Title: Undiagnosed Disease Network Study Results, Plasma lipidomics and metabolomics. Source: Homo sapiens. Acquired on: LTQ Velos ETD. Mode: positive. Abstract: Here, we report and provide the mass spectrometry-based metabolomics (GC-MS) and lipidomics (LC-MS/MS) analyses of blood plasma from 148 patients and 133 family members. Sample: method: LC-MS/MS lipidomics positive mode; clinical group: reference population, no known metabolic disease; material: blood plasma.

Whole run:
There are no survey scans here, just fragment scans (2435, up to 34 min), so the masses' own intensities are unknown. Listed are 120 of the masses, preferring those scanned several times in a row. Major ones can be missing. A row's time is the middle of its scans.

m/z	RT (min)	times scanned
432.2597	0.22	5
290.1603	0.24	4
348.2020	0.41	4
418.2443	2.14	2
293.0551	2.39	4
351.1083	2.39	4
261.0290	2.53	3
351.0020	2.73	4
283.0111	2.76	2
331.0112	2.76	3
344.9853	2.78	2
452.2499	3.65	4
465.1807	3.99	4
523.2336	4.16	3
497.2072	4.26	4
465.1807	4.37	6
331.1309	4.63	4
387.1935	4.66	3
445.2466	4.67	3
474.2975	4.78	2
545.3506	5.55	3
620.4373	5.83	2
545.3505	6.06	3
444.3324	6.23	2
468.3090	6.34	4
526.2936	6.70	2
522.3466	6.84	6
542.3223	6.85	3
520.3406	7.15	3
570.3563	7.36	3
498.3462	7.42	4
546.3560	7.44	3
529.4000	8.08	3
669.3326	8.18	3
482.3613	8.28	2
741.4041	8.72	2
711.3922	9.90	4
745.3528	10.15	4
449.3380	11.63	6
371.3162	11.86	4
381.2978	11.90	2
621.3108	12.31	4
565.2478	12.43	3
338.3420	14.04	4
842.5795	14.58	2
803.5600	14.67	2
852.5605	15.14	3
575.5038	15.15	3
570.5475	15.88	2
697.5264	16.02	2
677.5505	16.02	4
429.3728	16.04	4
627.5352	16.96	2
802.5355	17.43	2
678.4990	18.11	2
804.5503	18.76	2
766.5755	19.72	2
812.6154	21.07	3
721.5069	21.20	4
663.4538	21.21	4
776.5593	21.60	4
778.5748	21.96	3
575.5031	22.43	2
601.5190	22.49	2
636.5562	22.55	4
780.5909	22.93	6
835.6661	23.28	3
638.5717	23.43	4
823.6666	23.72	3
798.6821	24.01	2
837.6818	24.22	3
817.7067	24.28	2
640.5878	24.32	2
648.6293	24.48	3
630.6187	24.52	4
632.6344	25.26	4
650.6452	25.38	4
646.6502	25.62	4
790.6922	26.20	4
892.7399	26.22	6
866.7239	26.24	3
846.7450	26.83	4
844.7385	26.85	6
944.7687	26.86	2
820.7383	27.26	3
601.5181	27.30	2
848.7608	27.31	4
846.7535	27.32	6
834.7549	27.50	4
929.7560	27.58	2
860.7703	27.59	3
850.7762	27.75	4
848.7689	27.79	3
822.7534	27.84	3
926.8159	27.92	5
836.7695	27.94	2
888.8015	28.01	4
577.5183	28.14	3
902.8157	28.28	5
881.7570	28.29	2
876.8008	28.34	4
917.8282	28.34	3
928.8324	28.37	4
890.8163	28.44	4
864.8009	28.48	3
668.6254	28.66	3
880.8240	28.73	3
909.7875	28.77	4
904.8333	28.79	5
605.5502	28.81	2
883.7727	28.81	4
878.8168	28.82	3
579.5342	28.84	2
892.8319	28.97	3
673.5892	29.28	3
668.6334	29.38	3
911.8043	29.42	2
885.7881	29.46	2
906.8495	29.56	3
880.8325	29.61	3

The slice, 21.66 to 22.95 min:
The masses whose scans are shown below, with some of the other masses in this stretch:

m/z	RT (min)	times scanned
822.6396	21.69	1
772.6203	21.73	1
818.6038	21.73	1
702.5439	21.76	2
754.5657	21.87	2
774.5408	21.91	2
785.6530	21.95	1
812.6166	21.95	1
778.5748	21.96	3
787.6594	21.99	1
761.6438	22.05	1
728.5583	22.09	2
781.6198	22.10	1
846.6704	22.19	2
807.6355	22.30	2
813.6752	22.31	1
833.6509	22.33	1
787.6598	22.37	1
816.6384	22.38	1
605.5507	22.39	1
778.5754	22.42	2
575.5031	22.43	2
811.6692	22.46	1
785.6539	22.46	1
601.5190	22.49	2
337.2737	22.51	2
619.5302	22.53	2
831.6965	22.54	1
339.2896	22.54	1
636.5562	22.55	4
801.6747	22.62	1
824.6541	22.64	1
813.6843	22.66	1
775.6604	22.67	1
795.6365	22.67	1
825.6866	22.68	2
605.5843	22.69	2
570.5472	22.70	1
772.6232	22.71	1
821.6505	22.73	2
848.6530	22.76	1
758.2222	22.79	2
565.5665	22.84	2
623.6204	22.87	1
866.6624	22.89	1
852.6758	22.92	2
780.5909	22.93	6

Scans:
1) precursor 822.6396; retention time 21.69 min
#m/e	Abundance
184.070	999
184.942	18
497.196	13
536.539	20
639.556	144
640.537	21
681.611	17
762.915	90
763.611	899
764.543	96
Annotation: Tentative composition C48H89NO7P+. A better scan would help confirm this.

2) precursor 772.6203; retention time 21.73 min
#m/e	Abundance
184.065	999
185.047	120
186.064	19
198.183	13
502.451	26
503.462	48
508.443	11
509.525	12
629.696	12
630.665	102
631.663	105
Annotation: Tentative composition C44H87NO7P+. Estimated probability 0.62.
Peaks:
  185.047 = C11H7NO2+•

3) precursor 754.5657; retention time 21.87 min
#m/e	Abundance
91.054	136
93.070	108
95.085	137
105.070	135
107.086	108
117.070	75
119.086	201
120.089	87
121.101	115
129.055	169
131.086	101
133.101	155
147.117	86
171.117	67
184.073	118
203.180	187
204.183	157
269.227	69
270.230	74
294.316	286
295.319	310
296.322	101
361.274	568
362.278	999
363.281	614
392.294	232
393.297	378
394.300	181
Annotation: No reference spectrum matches. Formula: undetermined. Low-mass fragments fit 171.117 C13H15+, 147.117 C11H15+, 133.101 C10H13+, 131.086 C10H11+, 129.055 C6H9O3+, 121.101 C9H13+, 119.086 C9H11+, 117.070 C9H9+, 107.086 C8H11+, 105.070 C8H9+, 95.085 C7H11+, 93.070 C7H9+, 91.054 C7H7+.

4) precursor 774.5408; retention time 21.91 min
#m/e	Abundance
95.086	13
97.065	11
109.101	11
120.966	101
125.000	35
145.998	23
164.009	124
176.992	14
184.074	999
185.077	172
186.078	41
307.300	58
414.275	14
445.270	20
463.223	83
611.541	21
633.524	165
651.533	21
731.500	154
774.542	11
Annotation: Tentative composition C43H78NNaO7P+. A better scan would help confirm this. Estimated probability 0.71.
Peaks:
  774.542 = C43H78NNaO7P+ precursor
  731.500 = C41H73NaO7P+ (loss of C2H5N)
  463.223 = C23H37NaO6P+
  307.300 = C21H39O+
  164.009 = C2H8NNaO4P+

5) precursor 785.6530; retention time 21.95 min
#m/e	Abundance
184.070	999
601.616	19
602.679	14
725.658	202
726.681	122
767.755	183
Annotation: Tentative composition C45H90N2O6P+.

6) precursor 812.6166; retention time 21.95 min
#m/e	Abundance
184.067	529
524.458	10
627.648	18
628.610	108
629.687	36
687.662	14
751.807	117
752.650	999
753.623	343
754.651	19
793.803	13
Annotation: Tentative composition C46H87NO8P+. Some main peaks are unassigned, so the spectrum may be mixed.

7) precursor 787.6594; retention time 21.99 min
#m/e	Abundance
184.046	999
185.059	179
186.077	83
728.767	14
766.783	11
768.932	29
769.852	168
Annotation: Tentative composition C45H90N2O6P+. The selected precursor is its M+2 isotope peak.

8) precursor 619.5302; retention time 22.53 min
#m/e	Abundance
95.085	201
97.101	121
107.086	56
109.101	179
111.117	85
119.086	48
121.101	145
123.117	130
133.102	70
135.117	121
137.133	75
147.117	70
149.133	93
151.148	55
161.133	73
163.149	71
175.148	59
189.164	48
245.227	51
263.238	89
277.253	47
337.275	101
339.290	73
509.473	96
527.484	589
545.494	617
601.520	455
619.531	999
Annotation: C39H71O5+; most likely C39H70O5 as [M+H]+. No structure assigned. Estimated probability 0.85.
Peaks:
  619.531 = C39H71O5+ precursor
  601.520 = C39H69O4+ (loss of H2O)
  545.494 = C36H65O3+ (loss of C3H6O2)
  527.484 = C36H63O2+ (loss of C3H8O3)
  509.473 = C36H61O+
  339.290 = C21H39O3+
  337.275 = C21H37O3+
  277.253 = C19H33O+
  263.238 = C18H31O+
  245.227 = C18H29+
  189.164 = C14H21+
  175.148 = C13H19+
  163.149 = C12H19+
  161.133 = C12H17+
  151.148 = C11H19+
  149.133 = C11H17+
  147.117 = C11H15+
  137.133 = C10H17+
  135.117 = C10H15+
  133.102 = C10H13+
  123.117 = C9H15+
  121.101 = C9H13+
  119.086 = C9H11+
  111.117 = C8H15+
  109.101 = C8H13+
  107.086 = C8H11+
  97.101 = C7H13+
  95.085 = C7H11+

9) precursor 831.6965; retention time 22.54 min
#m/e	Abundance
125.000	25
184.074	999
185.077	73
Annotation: C47H96N2O7P+; most likely C47H95N2O7P as [M+H]+. No structure assigned. Estimated probability 0.85.
Peaks:
  184.074 = C5H15NO4P+

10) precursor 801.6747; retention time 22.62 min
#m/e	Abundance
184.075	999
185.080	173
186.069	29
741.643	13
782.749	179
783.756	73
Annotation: Tentatively the lipid SM 41:2;O2 (C46H91N2O6P, [M+H]+). The selected precursor is its M+2 isotope peak. Estimated probability 0.56.

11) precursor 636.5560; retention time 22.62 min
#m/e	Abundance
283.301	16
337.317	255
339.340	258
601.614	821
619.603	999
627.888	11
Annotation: Appears at about the same time as scan 8, and together they fit one molecule, C39H70O5, as [M+H]+ there and [M+NH4]+ here. From this scan alone: Likely inorganic or metal-containing ion. Estimated probability 0.80.

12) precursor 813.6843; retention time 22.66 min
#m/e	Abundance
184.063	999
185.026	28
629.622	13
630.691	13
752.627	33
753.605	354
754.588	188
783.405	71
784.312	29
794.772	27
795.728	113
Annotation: Likely the lipid SM 42:2;O2 (C47H93N2O6P, [M+H]+). A better scan would help confirm this. Estimated probability 0.84.
Peaks:
  753.605 = C44H84NO6P+•
  184.063 = C11H8N2O+•

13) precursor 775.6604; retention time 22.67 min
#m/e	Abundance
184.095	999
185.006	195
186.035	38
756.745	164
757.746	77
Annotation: Tentative composition C44H90N2O6P+. The selected precursor is its M+2 isotope peak.

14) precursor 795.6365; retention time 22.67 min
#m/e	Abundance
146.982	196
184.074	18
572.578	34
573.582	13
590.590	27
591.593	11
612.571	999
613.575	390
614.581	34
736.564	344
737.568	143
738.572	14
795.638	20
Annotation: C44H89N2NaO6P+; most likely C44H89N2O6P as [M+Na]+. No structure assigned. Estimated probability 0.78. Class: Sphingolipids.
Peaks:
  795.638 = C44H89N2NaO6P+ precursor
  736.564 = C41H80NNaO6P+ (loss of C3H9N)
  146.982 = C2H5NaO4P+

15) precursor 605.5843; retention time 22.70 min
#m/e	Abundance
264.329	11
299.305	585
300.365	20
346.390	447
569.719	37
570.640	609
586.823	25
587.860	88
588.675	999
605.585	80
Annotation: Likely inorganic or metal-containing ion. Estimated probability 0.65.

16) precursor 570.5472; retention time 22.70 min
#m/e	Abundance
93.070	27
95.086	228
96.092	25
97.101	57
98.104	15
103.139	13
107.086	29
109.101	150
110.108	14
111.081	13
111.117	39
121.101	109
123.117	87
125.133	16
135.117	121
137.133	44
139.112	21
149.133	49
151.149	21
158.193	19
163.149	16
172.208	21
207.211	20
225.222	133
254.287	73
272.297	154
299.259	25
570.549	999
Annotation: Tentative composition C35H72NO4+. A better scan would help confirm this. Estimated probability 0.77.
Peaks:
  570.549 = C35H72NO4+ precursor
  299.259 = C18H35O3+
  225.222 = C15H29O+
  207.211 = C15H27+
  163.149 = C12H19+
  151.149 = C11H19+
  149.133 = C11H17+
  139.112 = C9H15O+
  137.133 = C10H17+
  135.117 = C10H15+
  125.133 = C9H17+
  123.117 = C9H15+
  121.101 = C9H13+
  111.117 = C8H15+
  111.081 = C7H11O+
  109.101 = C8H13+
  107.086 = C8H11+
  97.101 = C7H13+
  95.086 = C7H11+
  93.070 = C7H9+

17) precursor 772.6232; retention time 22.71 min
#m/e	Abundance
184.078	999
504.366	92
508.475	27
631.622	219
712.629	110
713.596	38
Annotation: Tentative composition C44H87NO7P+. Some main peaks are unassigned, so the spectrum may be mixed.

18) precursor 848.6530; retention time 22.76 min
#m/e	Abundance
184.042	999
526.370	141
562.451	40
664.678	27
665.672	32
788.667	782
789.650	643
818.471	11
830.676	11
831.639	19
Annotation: Tentative composition C50H91NO7P+. A better scan would help confirm this. Estimated probability 0.79.
Peaks:
  789.650 = C49H90O5P+ (loss of CHNO2)

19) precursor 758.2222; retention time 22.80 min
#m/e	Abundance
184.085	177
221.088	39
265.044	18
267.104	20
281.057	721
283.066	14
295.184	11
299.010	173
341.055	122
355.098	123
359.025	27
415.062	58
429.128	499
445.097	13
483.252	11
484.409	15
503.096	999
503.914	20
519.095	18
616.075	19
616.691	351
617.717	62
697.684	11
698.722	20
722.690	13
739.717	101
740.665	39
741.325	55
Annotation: Likely siloxane background ion. A better scan would help confirm this. Estimated probability 0.93.

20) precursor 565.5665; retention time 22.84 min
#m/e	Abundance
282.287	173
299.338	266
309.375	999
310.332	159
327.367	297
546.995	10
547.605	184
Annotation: Tentative composition C36H73N2O2+. A better scan would help confirm this. Some main peaks are unassigned, so the spectrum may be mixed.

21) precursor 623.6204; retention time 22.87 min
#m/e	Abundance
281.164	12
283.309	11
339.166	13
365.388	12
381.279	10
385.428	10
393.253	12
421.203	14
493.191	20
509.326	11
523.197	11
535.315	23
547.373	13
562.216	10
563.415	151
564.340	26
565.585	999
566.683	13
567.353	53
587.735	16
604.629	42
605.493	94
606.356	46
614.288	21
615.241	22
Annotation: Likely inorganic or metal-containing ion. A better scan would help confirm this. Estimated probability 0.78.

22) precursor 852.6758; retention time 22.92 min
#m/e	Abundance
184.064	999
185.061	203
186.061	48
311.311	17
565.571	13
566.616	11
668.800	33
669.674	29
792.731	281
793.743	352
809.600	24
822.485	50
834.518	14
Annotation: Tentatively the lipid PC 42:3 (C50H94NO8P, [M+H-H2O]+). The selected precursor is its M+2 isotope peak. Estimated probability 0.63.

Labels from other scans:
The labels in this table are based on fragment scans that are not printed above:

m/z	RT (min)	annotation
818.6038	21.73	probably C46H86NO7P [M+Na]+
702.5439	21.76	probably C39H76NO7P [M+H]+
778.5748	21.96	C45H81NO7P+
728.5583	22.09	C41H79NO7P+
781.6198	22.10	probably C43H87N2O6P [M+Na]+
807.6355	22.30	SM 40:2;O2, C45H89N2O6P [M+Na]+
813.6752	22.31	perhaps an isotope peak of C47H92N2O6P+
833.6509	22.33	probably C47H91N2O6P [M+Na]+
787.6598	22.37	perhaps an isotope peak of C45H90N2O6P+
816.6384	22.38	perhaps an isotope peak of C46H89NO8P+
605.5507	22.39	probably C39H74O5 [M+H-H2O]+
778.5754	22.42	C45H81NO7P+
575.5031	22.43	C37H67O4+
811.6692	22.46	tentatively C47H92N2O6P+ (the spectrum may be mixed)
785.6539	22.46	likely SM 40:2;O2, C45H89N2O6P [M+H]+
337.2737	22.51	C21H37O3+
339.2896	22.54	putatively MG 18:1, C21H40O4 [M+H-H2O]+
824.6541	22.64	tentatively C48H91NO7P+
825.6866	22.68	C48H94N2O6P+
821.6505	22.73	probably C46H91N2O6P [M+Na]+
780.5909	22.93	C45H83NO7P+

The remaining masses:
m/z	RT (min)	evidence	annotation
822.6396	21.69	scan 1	tentatively C48H89NO7P+
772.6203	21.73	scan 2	tentatively C44H87NO7P+
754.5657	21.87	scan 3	unassigned
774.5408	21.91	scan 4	tentatively C43H78NNaO7P+
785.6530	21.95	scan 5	tentatively C45H90N2O6P+
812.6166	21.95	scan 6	tentatively C46H87NO8P+ (the spectrum may be mixed)
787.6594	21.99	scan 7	perhaps an isotope peak of C45H90N2O6P+
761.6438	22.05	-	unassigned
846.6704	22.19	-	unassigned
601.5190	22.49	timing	probably [M+H-H2O]+ of the molecule that gives 619.5302 (C39H70O5)
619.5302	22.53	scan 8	probably C39H70O5 [M+H]+
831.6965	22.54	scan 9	probably C47H95N2O7P [M+H]+
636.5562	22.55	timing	probably [M+NH4]+ of the molecule that gives 619.5302 (C39H70O5)
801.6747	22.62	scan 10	perhaps an isotope peak of C46H92N2O6P+
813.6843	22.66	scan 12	likely SM 42:2;O2, C47H93N2O6P [M+H]+
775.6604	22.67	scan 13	perhaps an isotope peak of C44H90N2O6P+
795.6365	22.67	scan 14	probably C44H89N2O6P [M+Na]+
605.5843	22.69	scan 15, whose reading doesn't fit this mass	unassigned
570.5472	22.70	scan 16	tentatively C35H72NO4+
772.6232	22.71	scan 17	tentatively C44H87NO7P+ (the spectrum may be mixed)
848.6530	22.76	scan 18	tentatively C50H91NO7P+
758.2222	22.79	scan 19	probably a siloxane background ion
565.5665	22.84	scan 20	tentatively C36H73N2O2+ (the spectrum may be mixed)
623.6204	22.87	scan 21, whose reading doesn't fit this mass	unassigned
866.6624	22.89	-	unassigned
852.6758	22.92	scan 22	perhaps an isotope peak of C50H93NO7P+

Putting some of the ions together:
- At 22.53 min, 3 masses probably come from one molecule, C39H70O5: 619.5302 [M+H]+, 636.5562 [M+NH4]+ and 601.5190 [M+H-H2O]+.